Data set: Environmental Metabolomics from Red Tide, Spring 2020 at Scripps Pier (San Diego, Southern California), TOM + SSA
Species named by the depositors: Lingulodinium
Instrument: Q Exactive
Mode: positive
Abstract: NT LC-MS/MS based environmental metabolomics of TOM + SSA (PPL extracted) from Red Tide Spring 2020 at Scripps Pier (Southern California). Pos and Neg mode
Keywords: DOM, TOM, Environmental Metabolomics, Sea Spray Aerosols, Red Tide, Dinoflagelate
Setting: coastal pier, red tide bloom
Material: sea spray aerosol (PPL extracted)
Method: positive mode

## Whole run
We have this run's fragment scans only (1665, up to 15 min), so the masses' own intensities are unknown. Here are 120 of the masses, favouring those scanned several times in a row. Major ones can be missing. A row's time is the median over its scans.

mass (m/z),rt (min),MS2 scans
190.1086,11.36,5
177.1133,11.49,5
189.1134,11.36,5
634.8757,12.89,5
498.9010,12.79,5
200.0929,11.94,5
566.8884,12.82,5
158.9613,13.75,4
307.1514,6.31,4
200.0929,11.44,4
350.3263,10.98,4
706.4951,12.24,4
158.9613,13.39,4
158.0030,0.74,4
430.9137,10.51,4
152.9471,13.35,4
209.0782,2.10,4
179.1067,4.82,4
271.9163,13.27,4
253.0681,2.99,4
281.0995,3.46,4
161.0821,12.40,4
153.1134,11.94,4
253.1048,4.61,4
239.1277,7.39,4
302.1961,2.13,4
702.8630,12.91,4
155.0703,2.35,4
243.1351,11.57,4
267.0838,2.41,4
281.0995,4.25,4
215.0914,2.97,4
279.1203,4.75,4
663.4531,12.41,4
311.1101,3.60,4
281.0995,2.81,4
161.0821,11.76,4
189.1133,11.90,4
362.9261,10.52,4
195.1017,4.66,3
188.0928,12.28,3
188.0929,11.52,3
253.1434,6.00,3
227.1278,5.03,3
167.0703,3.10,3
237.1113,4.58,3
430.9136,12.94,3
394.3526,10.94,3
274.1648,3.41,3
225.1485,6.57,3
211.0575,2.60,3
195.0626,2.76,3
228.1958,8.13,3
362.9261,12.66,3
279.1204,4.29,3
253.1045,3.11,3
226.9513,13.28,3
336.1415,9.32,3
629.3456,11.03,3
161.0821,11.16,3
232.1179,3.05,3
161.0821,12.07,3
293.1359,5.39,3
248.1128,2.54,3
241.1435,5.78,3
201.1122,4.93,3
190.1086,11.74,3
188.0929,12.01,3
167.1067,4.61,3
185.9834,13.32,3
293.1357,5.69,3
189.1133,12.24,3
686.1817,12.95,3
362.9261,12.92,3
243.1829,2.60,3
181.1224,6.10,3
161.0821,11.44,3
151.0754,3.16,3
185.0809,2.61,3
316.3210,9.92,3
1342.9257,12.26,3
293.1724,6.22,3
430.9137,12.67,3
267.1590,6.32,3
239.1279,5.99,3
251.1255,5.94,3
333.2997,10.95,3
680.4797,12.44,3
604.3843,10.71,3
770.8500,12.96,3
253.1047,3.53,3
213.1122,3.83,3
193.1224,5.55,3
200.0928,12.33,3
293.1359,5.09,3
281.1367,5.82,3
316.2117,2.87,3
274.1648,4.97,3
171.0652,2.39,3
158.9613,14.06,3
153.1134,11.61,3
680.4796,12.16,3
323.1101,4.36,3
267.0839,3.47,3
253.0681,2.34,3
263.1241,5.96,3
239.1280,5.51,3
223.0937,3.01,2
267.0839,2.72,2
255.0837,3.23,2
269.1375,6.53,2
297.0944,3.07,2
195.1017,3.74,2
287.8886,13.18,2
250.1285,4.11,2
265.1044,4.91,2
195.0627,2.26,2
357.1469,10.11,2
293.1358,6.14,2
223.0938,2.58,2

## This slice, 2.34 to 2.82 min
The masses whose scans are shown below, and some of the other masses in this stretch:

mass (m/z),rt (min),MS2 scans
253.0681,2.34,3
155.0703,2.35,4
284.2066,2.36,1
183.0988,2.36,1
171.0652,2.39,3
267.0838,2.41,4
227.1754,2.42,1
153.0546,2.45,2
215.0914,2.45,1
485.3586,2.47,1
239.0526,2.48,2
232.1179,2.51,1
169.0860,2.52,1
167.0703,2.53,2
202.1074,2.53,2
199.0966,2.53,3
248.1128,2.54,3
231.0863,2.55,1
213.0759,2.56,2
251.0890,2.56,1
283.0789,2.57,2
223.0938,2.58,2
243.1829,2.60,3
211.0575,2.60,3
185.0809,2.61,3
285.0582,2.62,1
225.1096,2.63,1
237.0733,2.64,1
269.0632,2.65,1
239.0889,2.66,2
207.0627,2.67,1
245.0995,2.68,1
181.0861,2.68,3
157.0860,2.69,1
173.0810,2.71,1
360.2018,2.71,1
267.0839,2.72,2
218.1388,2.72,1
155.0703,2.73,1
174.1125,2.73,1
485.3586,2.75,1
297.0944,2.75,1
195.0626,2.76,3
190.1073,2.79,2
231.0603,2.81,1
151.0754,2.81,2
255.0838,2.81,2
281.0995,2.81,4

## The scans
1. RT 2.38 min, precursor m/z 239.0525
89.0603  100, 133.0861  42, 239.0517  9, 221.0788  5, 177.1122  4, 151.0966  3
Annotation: Ion formula probably C7H7N6O4+. May be an in-source fragment. Much of the strong signal is not assigned to this ion.

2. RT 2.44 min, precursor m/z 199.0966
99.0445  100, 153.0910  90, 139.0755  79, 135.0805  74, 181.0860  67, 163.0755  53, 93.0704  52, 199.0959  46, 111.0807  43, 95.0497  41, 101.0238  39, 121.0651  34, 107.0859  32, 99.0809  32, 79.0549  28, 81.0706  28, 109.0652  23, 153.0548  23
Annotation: C10H15O4+; most likely C10H14O4 as [M+H]+. No structure assigned. Estimated probability 0.88.
Fragment ions: 199.0959 = precursor; 181.0860 = C10H13O3+ loss of H2O; 163.0755 = C10H11O2+ loss of 2 H2O; 153.0910 = C9H13O2+ loss of CH2O2; 153.0548 = C8H9O3+ loss of C2H6O; 139.0755 = C8H11O2+ loss of C2H4O2; 135.0805 = C9H11O+ loss of CH2O2 + H2O; 121.0651 = C8H9O+ loss of C2H6O3; 111.0807 = C7H11O+ loss of C3H4O3; 109.0652 = C7H9O+ loss of C3H6O3; 107.0859 = C8H11+ loss of C2H4O4; 101.0238 = C4H5O3+ loss of C6H10O; 99.0809 = C6H11O+ loss of C4H4O3; 99.0445 = C5H7O2+ loss of C5H8O2; 95.0497 = C6H7O+ loss of C4H8O3; 93.0704 = C7H9+ loss of C3H6O4; 81.0706 = C6H9+ loss of C4H6O4; 79.0549 = C6H7+ loss of C4H8O4

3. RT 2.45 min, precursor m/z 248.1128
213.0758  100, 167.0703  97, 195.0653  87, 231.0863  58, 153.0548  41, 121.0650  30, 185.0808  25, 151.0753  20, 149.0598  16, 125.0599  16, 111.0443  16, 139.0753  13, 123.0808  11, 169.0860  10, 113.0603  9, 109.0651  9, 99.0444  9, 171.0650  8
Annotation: C10H18NO6+; most likely C10H14O6 as [M+NH4]+. No structure assigned. Estimated probability 0.99.
Fragment ions: 231.0863 = C10H15O6+ loss of NH3; 213.0758 = C10H13O5+ loss of H2O + NH3; 195.0653 = C10H11O4+ loss of 2 H2O + NH3; 185.0808 = C9H13O4+ loss of CH5NO2; 171.0650 = C8H11O4+ loss of C2H7NO2; 169.0860 = C9H13O3+ loss of CH5NO3; 167.0703 = C9H11O3+; 153.0548 = C8H9O3+; 151.0753 = C9H11O2+; 149.0598 = C9H9O2+; 139.0753 = C8H11O2+ loss of C2H7NO4; 125.0599 = C7H9O2+ loss of C3H9NO4; 123.0808 = C8H11O+ loss of C2H7NO5; 121.0650 = C8H9O+; 113.0603 = C6H9O2+ loss of C4H9NO4; 111.0443 = C6H7O2+ loss of C4H11NO4; 109.0651 = C7H9O+ loss of C3H9NO5; 99.0444 = C5H7O2+ loss of C5H11NO4

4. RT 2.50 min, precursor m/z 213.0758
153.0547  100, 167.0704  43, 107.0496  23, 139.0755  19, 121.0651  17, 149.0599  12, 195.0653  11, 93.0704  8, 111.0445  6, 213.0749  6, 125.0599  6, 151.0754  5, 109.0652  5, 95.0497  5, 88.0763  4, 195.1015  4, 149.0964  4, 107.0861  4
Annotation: Elutes with scan 3, and together they fit one molecule, C10H14O6, as [M+NH4]+ there and [M+H-H2O]+ here. That would make the ion C10H13O5+.
Fragment ions: 213.0749 = precursor; 195.0653 = C10H11O4+ loss of H2O; 167.0704 = C9H11O3+ loss of CH2O2; 153.0547 = C8H9O3+ loss of C2H4O2; 149.0599 = C9H9O2+ loss of CH2O2 + H2O; 139.0755 = C8H11O2+ loss of C2H2O3; 125.0599 = C7H9O2+ loss of C3H4O3; 121.0651 = C8H9O+ loss of C2H4O4; 109.0652 = C7H9O+ loss of C3H4O4; 107.0496 = C7H7O+ loss of C3H6O4; 95.0497 = C6H7O+ loss of C4H6O4; 93.0704 = C7H9+ loss of C3H4O5

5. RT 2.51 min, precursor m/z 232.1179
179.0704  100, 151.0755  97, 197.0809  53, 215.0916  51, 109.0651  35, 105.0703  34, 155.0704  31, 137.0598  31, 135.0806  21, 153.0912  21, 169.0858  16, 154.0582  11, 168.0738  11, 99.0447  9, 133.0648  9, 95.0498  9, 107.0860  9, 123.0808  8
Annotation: C10H18NO5+; most likely C10H14O5 as [M+NH4]+. No structure assigned. Estimated probability 0.97.
Fragment ions: 215.0916 = C10H15O5+ loss of NH3; 197.0809 = C10H13O4+ loss of H2O + NH3; 179.0704 = C10H11O3+ loss of 2 H2O + NH3; 169.0858 = C9H13O3+ loss of CH5NO2; 155.0704 = C8H11O3+ loss of C2H7NO2; 153.0912 = C9H13O2+ loss of CH5NO3; 151.0755 = C9H11O2+; 137.0598 = C8H9O2+; 135.0806 = C9H11O+; 133.0648 = C9H9O+; 123.0808 = C8H11O+ loss of C2H7NO4; 109.0651 = C7H9O+ loss of C3H9NO4; 107.0860 = C8H11+ loss of C2H7NO5; 105.0703 = C8H9+; 99.0447 = C5H7O2+ loss of C5H11NO3; 95.0498 = C6H7O+ loss of C4H11NO4

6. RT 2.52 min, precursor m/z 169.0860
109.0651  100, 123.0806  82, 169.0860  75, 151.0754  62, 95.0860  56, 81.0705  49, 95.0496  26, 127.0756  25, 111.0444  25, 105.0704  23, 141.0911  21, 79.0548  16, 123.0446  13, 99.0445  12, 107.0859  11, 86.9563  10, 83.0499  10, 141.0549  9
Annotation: The ion is C9H13O3+. Estimated probability 1.00.
Fragment ions: 169.0860 = precursor; 151.0754 = C9H11O2+ loss of H2O; 141.0911 = C8H13O2+ loss of CO; 141.0549 = C7H9O3+ loss of C2H4; 127.0756 = C7H11O2+ loss of C2H2O; 123.0806 = C8H11O+ loss of CH2O2; 123.0446 = C7H7O2+ loss of C2H6O; 111.0444 = C6H7O2+ loss of C3H6O; 109.0651 = C7H9O+ loss of C2H4O2; 107.0859 = C8H11+ loss of CH2O3; 105.0704 = C8H9+ loss of CH2O2 + H2O; 99.0445 = C5H7O2+ loss of C4H6O; 95.0860 = C7H11+ loss of C2H2O3; 95.0496 = C6H7O+ loss of C3H6O2; 83.0499 = C5H7O+ loss of C4H6O2; 81.0705 = C6H9+ loss of C3H4O3; 79.0548 = C6H7+ loss of C3H6O3

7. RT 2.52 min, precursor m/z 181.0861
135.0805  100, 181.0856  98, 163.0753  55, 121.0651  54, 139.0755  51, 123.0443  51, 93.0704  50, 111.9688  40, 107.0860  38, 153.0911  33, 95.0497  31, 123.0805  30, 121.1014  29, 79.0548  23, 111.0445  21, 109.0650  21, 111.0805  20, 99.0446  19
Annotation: The ion is C10H13O3+. Estimated probability 1.00.
Fragment ions: 181.0856 = precursor; 163.0753 = C10H11O2+ loss of H2O; 153.0911 = C9H13O2+ loss of CO; 139.0755 = C8H11O2+ loss of C2H2O; 135.0805 = C9H11O+ loss of CH2O2; 123.0805 = C8H11O+ loss of C2H2O2; 123.0443 = C7H7O2+ loss of C3H6O; 121.0651 = C8H9O+ loss of C2H4O2; 111.0805 = C7H11O+ loss of C3H2O2; 111.0445 = C6H7O2+ loss of C4H6O; 109.0650 = C7H9O+ loss of C3H4O2; 107.0860 = C8H11+ loss of C2H2O3; 99.0446 = C5H7O2+ loss of C5H6O; 95.0497 = C6H7O+ loss of C4H6O2; 93.0704 = C7H9+ loss of C3H4O3; 79.0548 = C6H7+ loss of C4H6O3

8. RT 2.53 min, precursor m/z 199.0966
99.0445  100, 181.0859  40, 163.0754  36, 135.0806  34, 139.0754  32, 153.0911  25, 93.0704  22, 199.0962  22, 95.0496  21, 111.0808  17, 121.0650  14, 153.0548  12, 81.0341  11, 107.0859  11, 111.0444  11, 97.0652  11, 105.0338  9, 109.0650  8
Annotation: C10H15O4+; most likely C10H14O4 as [M+H]+. No structure assigned. Estimated probability 0.88.
Fragment ions: 199.0962 = precursor; 181.0859 = C10H13O3+ loss of H2O; 163.0754 = C10H11O2+ loss of 2 H2O; 153.0911 = C9H13O2+ loss of CH2O2; 153.0548 = C8H9O3+ loss of C2H6O; 139.0754 = C8H11O2+ loss of C2H4O2; 135.0806 = C9H11O+ loss of CH2O2 + H2O; 121.0650 = C8H9O+ loss of C2H6O3; 111.0808 = C7H11O+ loss of C3H4O3; 111.0444 = C6H7O2+ loss of C4H8O2; 109.0650 = C7H9O+ loss of C3H6O3; 107.0859 = C8H11+ loss of C2H4O4; 105.0338 = C7H5O+; 99.0445 = C5H7O2+ loss of C5H8O2; 97.0652 = C6H9O+ loss of C4H6O3; 95.0496 = C6H7O+ loss of C4H8O3; 93.0704 = C7H9+ loss of C3H6O4; 81.0341 = C5H5O+ loss of C5H10O3

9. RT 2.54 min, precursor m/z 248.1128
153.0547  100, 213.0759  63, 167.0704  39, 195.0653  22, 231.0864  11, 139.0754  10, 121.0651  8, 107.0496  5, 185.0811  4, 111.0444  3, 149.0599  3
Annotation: C10H18NO6+; most likely C10H14O6 as [M+NH4]+. No structure assigned. Estimated probability 0.96.
Fragment ions: 231.0864 = C10H15O6+ loss of NH3; 213.0759 = C10H13O5+ loss of H2O + NH3; 195.0653 = C10H11O4+ loss of 2 H2O + NH3; 167.0704 = C9H11O3+; 153.0547 = C8H9O3+; 139.0754 = C8H11O2+ loss of C2H7NO4; 121.0651 = C8H9O+; 107.0496 = C7H7O+

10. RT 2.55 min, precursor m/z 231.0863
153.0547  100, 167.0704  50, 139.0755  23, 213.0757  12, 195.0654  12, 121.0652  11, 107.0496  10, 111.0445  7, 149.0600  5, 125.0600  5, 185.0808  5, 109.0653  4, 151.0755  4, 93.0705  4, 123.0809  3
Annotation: Elutes with scan 3, and the two masses fit one molecule, C10H14O6, as [M+NH4]+ there and [M+H]+ here. So this ion is probably C10H15O6+.
Fragment ions: 213.0757 = C10H13O5+ loss of H2O; 195.0654 = C10H11O4+ loss of 2 H2O; 185.0808 = C9H13O4+ loss of CH2O2; 167.0704 = C9H11O3+ loss of CH2O2 + H2O; 153.0547 = C8H9O3+ loss of C2H6O3; 151.0755 = C9H11O2+ loss of CH4O4; 149.0600 = C9H9O2+; 139.0755 = C8H11O2+ loss of C2H4O4; 125.0600 = C7H9O2+ loss of C3H6O4; 121.0652 = C8H9O+ loss of C2H6O5; 111.0445 = C6H7O2+ loss of C4H8O4; 109.0653 = C7H9O+ loss of C3H6O5; 107.0496 = C7H7O+ loss of C3H8O5

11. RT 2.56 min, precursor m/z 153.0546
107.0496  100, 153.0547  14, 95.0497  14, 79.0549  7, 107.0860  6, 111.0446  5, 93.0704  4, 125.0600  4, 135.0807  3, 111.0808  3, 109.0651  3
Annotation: The ion is C8H9O3+. Estimated probability 1.00.
Fragment ions: 153.0547 = precursor; 111.0446 = C6H7O2+ loss of C2H2O; 107.0496 = C7H7O+ loss of CH2O2; 95.0497 = C6H7O+ loss of C2H2O2; 79.0549 = C6H7+ loss of C2H2O3

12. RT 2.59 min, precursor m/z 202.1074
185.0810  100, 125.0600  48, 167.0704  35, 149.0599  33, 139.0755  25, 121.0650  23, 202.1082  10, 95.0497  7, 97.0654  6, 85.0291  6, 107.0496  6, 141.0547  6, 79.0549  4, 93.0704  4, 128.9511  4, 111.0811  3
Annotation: The ion is C9H16NO4+. Estimated probability 1.00.
Fragment ions: 202.1082 = precursor; 185.0810 = C9H13O4+ loss of NH3; 167.0704 = C9H11O3+ loss of H2O + NH3; 149.0599 = C9H9O2+ loss of 2 H2O + NH3; 141.0547 = C7H9O3+ loss of C2H7NO; 139.0755 = C8H11O2+ loss of CH5NO2; 125.0600 = C7H9O2+ loss of C2H7NO2; 121.0650 = C8H9O+; 107.0496 = C7H7O+; 97.0654 = C6H9O+ loss of C3H7NO3; 95.0497 = C6H7O+ loss of C3H9NO3; 85.0291 = C4H5O2+ loss of C5H11NO2; 79.0549 = C6H7+ loss of C3H9NO4

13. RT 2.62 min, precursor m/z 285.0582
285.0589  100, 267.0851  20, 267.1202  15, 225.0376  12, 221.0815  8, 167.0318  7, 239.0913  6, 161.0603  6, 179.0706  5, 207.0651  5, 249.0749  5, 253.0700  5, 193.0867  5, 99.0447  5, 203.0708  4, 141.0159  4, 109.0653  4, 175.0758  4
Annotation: Ion formula probably C10H14NaO8+.

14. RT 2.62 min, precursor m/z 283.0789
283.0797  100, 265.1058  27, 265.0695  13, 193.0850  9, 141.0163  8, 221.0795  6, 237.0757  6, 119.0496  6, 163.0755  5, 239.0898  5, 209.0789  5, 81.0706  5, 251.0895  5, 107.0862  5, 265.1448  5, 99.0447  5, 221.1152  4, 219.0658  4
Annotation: C11H16NaO7+; most likely C11H16O7 as [M+Na]+. No structure assigned. Estimated probability 0.92.
Fragment ions: 283.0797 = precursor; 265.0695 = C11H14NaO6+ loss of H2O; 239.0898 = C10H16NaO5+ loss of CO2; 221.0795 = C10H14NaO4+ loss of CH2O3; 209.0789 = C9H14NaO4+ loss of C2H2O3; 193.0850 = C9H14NaO3+ loss of C2H2O4; 163.0755 = C10H11O2+; 141.0163 = C4H6NaO4+ loss of C7H10O3; 119.0496 = C8H7O+; 107.0862 = C8H11+ loss of C3H5NaO7; 99.0447 = C5H7O2+ loss of C6H9NaO5; 81.0706 = C6H9+

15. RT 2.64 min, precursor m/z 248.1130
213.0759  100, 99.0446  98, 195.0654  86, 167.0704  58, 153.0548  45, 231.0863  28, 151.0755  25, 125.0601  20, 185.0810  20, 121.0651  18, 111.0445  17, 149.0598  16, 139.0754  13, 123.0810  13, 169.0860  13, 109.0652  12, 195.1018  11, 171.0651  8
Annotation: C10H18NO6+; most likely C10H14O6 as [M+NH4]+. No structure assigned. Estimated probability 0.98.
Fragment ions: 231.0863 = C10H15O6+ loss of NH3; 213.0759 = C10H13O5+ loss of H2O + NH3; 195.0654 = C10H11O4+ loss of 2 H2O + NH3; 185.0810 = C9H13O4+ loss of CH5NO2; 171.0651 = C8H11O4+ loss of C2H7NO2; 169.0860 = C9H13O3+ loss of CH5NO3; 167.0704 = C9H11O3+; 153.0548 = C8H9O3+; 151.0755 = C9H11O2+; 149.0598 = C9H9O2+; 139.0754 = C8H11O2+ loss of C2H7NO4; 125.0601 = C7H9O2+ loss of C3H9NO4; 123.0810 = C8H11O+ loss of C2H7NO5; 121.0651 = C8H9O+; 111.0445 = C6H7O2+ loss of C4H11NO4; 109.0652 = C7H9O+ loss of C3H9NO5; 99.0446 = C5H7O2+ loss of C5H11NO4

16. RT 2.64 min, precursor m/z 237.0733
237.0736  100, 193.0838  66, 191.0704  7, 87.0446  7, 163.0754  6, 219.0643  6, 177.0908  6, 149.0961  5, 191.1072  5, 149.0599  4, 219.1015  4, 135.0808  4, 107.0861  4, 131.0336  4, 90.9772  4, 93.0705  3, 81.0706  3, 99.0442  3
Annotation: C10H14NaO5+; most likely C10H14O5 as [M+Na]+. No structure assigned. Estimated probability 0.96.
Fragment ions: 237.0736 = precursor; 219.0643 = C10H12NaO4+ loss of H2O; 193.0838 = C9H14NaO3+ loss of CO2; 163.0754 = C10H11O2+; 149.0599 = C9H9O2+; 135.0808 = C9H11O+ loss of CH3NaO4; 131.0336 = C5H7O4+ loss of C5H7NaO; 107.0861 = C8H11+ loss of C2H3NaO5; 99.0442 = C5H7O2+ loss of C5H7NaO3; 93.0705 = C7H9+ loss of C3H5NaO5; 87.0446 = C4H7O2+ loss of C6H7NaO3; 81.0706 = C6H9+ loss of C4H5NaO5

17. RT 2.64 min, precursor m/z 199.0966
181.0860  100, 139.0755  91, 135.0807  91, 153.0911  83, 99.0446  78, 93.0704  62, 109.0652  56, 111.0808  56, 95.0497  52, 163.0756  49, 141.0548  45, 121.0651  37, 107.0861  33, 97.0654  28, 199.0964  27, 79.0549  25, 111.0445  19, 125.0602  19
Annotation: The ion is C10H15O4+. Estimated probability 1.00.
Fragment ions: 199.0964 = precursor; 181.0860 = C10H13O3+ loss of H2O; 163.0756 = C10H11O2+ loss of 2 H2O; 153.0911 = C9H13O2+ loss of CH2O2; 141.0548 = C7H9O3+ loss of C3H6O; 139.0755 = C8H11O2+ loss of C2H4O2; 135.0807 = C9H11O+ loss of CH2O2 + H2O; 125.0602 = C7H9O2+ loss of C3H6O2; 121.0651 = C8H9O+ loss of C2H6O3; 111.0808 = C7H11O+ loss of C3H4O3; 111.0445 = C6H7O2+ loss of C4H8O2; 109.0652 = C7H9O+ loss of C3H6O3; 107.0861 = C8H11+ loss of C2H4O4; 99.0446 = C5H7O2+ loss of C5H8O2; 97.0654 = C6H9O+ loss of C4H6O3; 95.0497 = C6H7O+ loss of C4H8O3; 93.0704 = C7H9+ loss of C3H6O4; 79.0549 = C6H7+ loss of C4H8O4

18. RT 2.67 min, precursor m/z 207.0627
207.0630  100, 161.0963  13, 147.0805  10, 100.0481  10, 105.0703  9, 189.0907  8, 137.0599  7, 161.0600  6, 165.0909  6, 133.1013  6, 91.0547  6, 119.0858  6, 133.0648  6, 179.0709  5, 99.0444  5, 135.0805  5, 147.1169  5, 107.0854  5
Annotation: The ion is C9H12NaO4+. This ion alone may not settle the call.

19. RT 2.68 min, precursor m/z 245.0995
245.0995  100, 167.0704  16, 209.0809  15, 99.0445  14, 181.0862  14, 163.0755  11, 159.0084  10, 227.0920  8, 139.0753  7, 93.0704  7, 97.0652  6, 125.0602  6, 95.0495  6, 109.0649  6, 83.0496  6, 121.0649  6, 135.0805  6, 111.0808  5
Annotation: C9H18NaO6+; most likely C9H18O6 as [M+Na]+. No structure assigned. This ion alone may not settle the call. Estimated probability 0.73.
Fragment ions: 245.0995 = precursor; 167.0704 = C9H11O3+; 139.0753 = C8H11O2+; 125.0602 = C7H9O2+; 121.0649 = C8H9O+; 111.0808 = C7H11O+; 109.0649 = C7H9O+; 99.0445 = C5H7O2+; 97.0652 = C6H9O+; 95.0495 = C6H7O+; 93.0704 = C7H9+; 83.0496 = C5H7O+

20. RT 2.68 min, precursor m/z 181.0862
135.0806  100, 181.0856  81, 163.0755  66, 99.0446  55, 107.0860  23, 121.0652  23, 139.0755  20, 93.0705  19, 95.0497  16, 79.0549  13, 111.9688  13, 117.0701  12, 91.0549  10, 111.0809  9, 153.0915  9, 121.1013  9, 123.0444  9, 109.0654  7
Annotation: The ion is C10H13O3+. Estimated probability 1.00.
Fragment ions: 181.0856 = precursor; 163.0755 = C10H11O2+ loss of H2O; 153.0915 = C9H13O2+ loss of CO; 139.0755 = C8H11O2+ loss of C2H2O; 135.0806 = C9H11O+ loss of CH2O2; 123.0444 = C7H7O2+ loss of C3H6O; 121.0652 = C8H9O+ loss of C2H4O2; 117.0701 = C9H9+ loss of CH2O2 + H2O; 111.0809 = C7H11O+ loss of C3H2O2; 109.0654 = C7H9O+ loss of C3H4O2; 107.0860 = C8H11+ loss of C2H2O3; 99.0446 = C5H7O2+ loss of C5H6O; 95.0497 = C6H7O+ loss of C4H6O2; 93.0705 = C7H9+ loss of C3H4O3; 91.0549 = C7H7+ loss of C3H6O3; 79.0549 = C6H7+ loss of C4H6O3

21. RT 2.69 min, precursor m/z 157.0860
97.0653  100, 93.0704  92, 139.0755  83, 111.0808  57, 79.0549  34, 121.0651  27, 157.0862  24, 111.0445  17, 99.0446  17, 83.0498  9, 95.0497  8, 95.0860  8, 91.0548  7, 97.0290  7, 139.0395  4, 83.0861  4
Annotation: The ion is C8H13O3+. Estimated probability 1.00.
Fragment ions: 157.0862 = precursor; 139.0755 = C8H11O2+ loss of H2O; 121.0651 = C8H9O+ loss of 2 H2O; 111.0808 = C7H11O+ loss of CH2O2; 111.0445 = C6H7O2+ loss of C2H6O; 99.0446 = C5H7O2+ loss of C3H6O; 97.0653 = C6H9O+ loss of C2H4O2; 97.0290 = C5H5O2+ loss of C3H8O; 95.0860 = C7H11+ loss of CH2O3; 95.0497 = C6H7O+ loss of C2H6O2; 93.0704 = C7H9+ loss of CH2O2 + H2O; 91.0548 = C7H7+; 83.0498 = C5H7O+ loss of C3H6O2; 79.0549 = C6H7+ loss of C2H6O3

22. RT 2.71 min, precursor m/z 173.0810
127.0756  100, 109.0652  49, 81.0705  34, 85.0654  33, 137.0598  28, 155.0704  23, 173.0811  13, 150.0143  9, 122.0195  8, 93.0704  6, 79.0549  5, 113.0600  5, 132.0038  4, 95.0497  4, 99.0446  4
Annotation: The ion is C8H13O4+. Estimated probability 1.00.
Fragment ions: 173.0811 = precursor; 155.0704 = C8H11O3+ loss of H2O; 137.0598 = C8H9O2+ loss of 2 H2O; 127.0756 = C7H11O2+ loss of CH2O2; 113.0600 = C6H9O2+ loss of C2H4O2; 109.0652 = C7H9O+ loss of CH2O2 + H2O; 99.0446 = C5H7O2+ loss of C3H6O2; 95.0497 = C6H7O+ loss of C2H6O3; 93.0704 = C7H9+ loss of CH4O4; 85.0654 = C5H9O+ loss of C3H4O3; 81.0705 = C6H9+ loss of C2H4O4; 79.0549 = C6H7+ loss of C2H6O4

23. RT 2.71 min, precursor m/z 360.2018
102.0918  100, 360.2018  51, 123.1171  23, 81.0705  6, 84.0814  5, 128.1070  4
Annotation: The ion is C17H30NO7+. Estimated probability 0.97.
Fragment ions: 360.2018 = precursor; 128.1070 = C7H14NO+; 123.1171 = C9H15+; 102.0918 = C5H12NO+; 84.0814 = C5H10N+; 81.0705 = C6H9+

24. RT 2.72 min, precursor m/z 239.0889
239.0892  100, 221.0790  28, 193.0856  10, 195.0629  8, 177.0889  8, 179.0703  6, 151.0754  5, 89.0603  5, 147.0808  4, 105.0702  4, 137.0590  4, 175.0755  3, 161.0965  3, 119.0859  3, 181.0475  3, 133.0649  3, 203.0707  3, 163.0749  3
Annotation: C10H16NaO5+; most likely C10H16O5 as [M+Na]+. No structure assigned. Estimated probability 0.93.
Fragment ions: 239.0892 = precursor; 221.0790 = C10H14NaO4+ loss of H2O; 195.0629 = C8H12NaO4+ loss of C2H4O; 181.0475 = C7H10NaO4+ loss of C3H6O; 179.0703 = C10H11O3+; 177.0889 = C9H14NaO2+ loss of CH2O3; 163.0749 = C10H11O2+; 151.0754 = C9H11O2+; 147.0808 = C10H11O+; 133.0649 = C9H9O+; 119.0859 = C9H11+; 105.0702 = C8H9+; 89.0603 = C4H9O2+ loss of C6H7NaO3

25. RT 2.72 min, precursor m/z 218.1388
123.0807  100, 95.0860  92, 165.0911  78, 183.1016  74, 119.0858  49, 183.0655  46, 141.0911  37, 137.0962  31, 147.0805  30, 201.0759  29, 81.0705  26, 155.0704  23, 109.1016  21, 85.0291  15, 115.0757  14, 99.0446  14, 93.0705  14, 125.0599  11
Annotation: C10H20NO4+; most likely C10H16O4 as [M+NH4]+. No structure assigned. Estimated probability 0.99.
Fragment ions: 183.1016 = C10H15O3+ loss of H2O + NH3; 165.0911 = C10H13O2+ loss of 2 H2O + NH3; 155.0704 = C8H11O3+; 147.0805 = C10H11O+; 141.0911 = C8H13O2+ loss of C2H7NO2; 137.0962 = C9H13O+; 125.0599 = C7H9O2+; 123.0807 = C8H11O+; 119.0858 = C9H11+; 115.0757 = C6H11O2+ loss of C4H9NO2; 109.1016 = C8H13+ loss of C2H7NO4; 99.0446 = C5H7O2+ loss of C5H13NO2; 95.0860 = C7H11+ loss of C3H9NO4; 93.0705 = C7H9+; 85.0291 = C4H5O2+ loss of C6H15NO2; 81.0705 = C6H9+ loss of C4H11NO4

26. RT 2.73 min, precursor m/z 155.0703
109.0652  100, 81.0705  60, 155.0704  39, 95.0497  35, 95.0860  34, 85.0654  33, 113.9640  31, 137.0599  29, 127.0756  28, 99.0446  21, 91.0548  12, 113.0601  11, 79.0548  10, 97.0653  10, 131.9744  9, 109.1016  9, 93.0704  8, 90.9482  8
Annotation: The ion is C8H11O3+. May be an in-source fragment. Estimated probability 0.99.
Fragment ions: 155.0704 = precursor; 137.0599 = C8H9O2+ loss of H2O; 127.0756 = C7H11O2+ loss of CO; 113.0601 = C6H9O2+ loss of C2H2O; 109.0652 = C7H9O+ loss of CH2O2; 99.0446 = C5H7O2+ loss of C3H4O; 97.0653 = C6H9O+ loss of C2H2O2; 95.0497 = C6H7O+ loss of C2H4O2; 93.0704 = C7H9+ loss of CH2O3; 91.0548 = C7H7+ loss of CH2O2 + H2O; 85.0654 = C5H9O+ loss of C3H2O2; 81.0705 = C6H9+ loss of C2H2O3; 79.0548 = C6H7+ loss of C2H4O3

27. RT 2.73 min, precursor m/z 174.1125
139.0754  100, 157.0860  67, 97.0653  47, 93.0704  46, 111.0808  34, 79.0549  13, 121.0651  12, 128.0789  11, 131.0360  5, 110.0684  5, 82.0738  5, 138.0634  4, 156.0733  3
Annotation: C8H16NO3+; most likely C8H12O3 as [M+NH4]+. No structure assigned. Estimated probability 0.93.
Fragment ions: 157.0860 = C8H13O3+ loss of NH3; 139.0754 = C8H11O2+ loss of H2O + NH3; 121.0651 = C8H9O+ loss of 2 H2O + NH3; 111.0808 = C7H11O+ loss of CH5NO2; 97.0653 = C6H9O+ loss of C2H7NO2; 93.0704 = C7H9+; 79.0549 = C6H7+

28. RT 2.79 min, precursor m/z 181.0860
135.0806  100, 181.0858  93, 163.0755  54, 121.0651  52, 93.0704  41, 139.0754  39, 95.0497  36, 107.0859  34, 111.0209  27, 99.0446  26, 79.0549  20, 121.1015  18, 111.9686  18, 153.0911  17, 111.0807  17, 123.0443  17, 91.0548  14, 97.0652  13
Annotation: The ion is C10H13O3+. Estimated probability 1.00.
Fragment ions: 181.0858 = precursor; 163.0755 = C10H11O2+ loss of H2O; 153.0911 = C9H13O2+ loss of CO; 139.0754 = C8H11O2+ loss of C2H2O; 135.0806 = C9H11O+ loss of CH2O2; 123.0443 = C7H7O2+ loss of C3H6O; 121.0651 = C8H9O+ loss of C2H4O2; 111.0807 = C7H11O+ loss of C3H2O2; 107.0859 = C8H11+ loss of C2H2O3; 99.0446 = C5H7O2+ loss of C5H6O; 97.0652 = C6H9O+ loss of C4H4O2; 95.0497 = C6H7O+ loss of C4H6O2; 93.0704 = C7H9+ loss of C3H4O3; 91.0548 = C7H7+ loss of C3H6O3; 79.0549 = C6H7+ loss of C4H6O3

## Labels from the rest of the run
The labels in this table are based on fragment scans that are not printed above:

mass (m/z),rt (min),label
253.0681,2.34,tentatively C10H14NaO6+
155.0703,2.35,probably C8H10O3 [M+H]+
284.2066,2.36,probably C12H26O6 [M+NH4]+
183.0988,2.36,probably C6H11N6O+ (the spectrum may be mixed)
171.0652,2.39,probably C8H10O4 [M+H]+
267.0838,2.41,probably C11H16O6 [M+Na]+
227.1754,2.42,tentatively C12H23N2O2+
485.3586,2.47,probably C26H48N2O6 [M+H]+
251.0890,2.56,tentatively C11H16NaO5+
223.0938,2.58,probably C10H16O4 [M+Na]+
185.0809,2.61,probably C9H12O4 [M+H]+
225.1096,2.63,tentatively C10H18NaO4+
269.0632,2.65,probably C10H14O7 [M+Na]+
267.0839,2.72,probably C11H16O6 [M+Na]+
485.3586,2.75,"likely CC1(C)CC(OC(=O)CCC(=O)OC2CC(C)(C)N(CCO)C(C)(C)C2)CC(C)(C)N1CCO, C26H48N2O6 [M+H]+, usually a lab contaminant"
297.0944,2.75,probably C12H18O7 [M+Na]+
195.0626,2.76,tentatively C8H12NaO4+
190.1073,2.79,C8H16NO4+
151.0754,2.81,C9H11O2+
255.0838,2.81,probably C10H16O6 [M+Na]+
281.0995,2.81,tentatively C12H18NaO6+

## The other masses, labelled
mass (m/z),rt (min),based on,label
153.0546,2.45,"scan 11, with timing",probably [M+H-H2O]+ of the molecule that gives 171.0652 (C8H10O4)
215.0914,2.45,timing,probably [M+H]+ of the molecule that gives 232.1179 (C10H14O5)
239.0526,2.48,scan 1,tentatively C7H7N6O4+ (the spectrum may be mixed)
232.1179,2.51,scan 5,probably C10H14O5 [M+NH4]+
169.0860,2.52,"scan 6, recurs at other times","C9H13O3+ (perhaps background, or a peak's tail)"
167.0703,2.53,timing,probably [M+H-H2O]+ of the molecule that gives 185.0809 (C9H12O4)
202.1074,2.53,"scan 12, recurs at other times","C9H16NO4+ (perhaps background, or a peak's tail)"
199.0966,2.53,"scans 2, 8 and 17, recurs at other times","probably C10H14O4 [M+H]+ (perhaps background, or a peak's tail)"
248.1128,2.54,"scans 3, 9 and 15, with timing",probably [M+NH4]+ of the molecule that gives 231.0863 (C10H14O6)
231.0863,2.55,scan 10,probably C10H14O6 [M+H]+
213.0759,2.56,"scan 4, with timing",probably [M+H-H2O]+ of the molecule that gives 231.0863 (C10H14O6)
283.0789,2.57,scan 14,probably C11H16O7 [M+Na]+
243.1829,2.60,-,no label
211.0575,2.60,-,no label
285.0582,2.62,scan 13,tentatively C10H14NaO8+
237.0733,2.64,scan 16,probably C10H14O5 [M+Na]+
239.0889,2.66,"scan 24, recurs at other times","probably C10H16O5 [M+Na]+ (perhaps background, or a peak's tail)"
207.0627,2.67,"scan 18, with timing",probably [M+Na]+ of the molecule that gives 185.0809 (C9H12O4)
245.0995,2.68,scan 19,probably C9H18O6 [M+Na]+
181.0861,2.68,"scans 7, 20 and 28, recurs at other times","C10H13O3+ (perhaps background, or a peak's tail)"
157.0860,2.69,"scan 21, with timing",probably [M+H]+ of the molecule that gives 174.1125 (C8H12O3)
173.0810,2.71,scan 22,C8H13O4+
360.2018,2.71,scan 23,C17H30NO7+
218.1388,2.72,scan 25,probably C10H16O4 [M+NH4]+
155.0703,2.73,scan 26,C8H11O3+
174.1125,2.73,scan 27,probably C8H12O3 [M+NH4]+
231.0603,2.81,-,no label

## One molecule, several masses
- At 2.39 min, 2 masses probably come from one molecule, C8H10O4: 171.0652 [M+H]+ and 153.0546 [M+H-H2O]+.
- At 2.51 min, 2 masses probably come from one molecule, C10H14O5: 232.1179 [M+NH4]+ and 215.0914 [M+H]+.
- At 2.55 min, 3 masses probably come from one molecule, C10H14O6: 231.0863 [M+H]+, 248.1128 [M+NH4]+ and 213.0759 [M+H-H2O]+.
- At 2.61 min, 3 masses probably come from one molecule, C9H12O4: 185.0809 [M+H]+, 207.0627 [M+Na]+ and 167.0703 [M+H-H2O]+.
- At 2.73 min, 2 masses probably come from one molecule, C8H12O3: 174.1125 [M+NH4]+ and 157.0860 [M+H]+.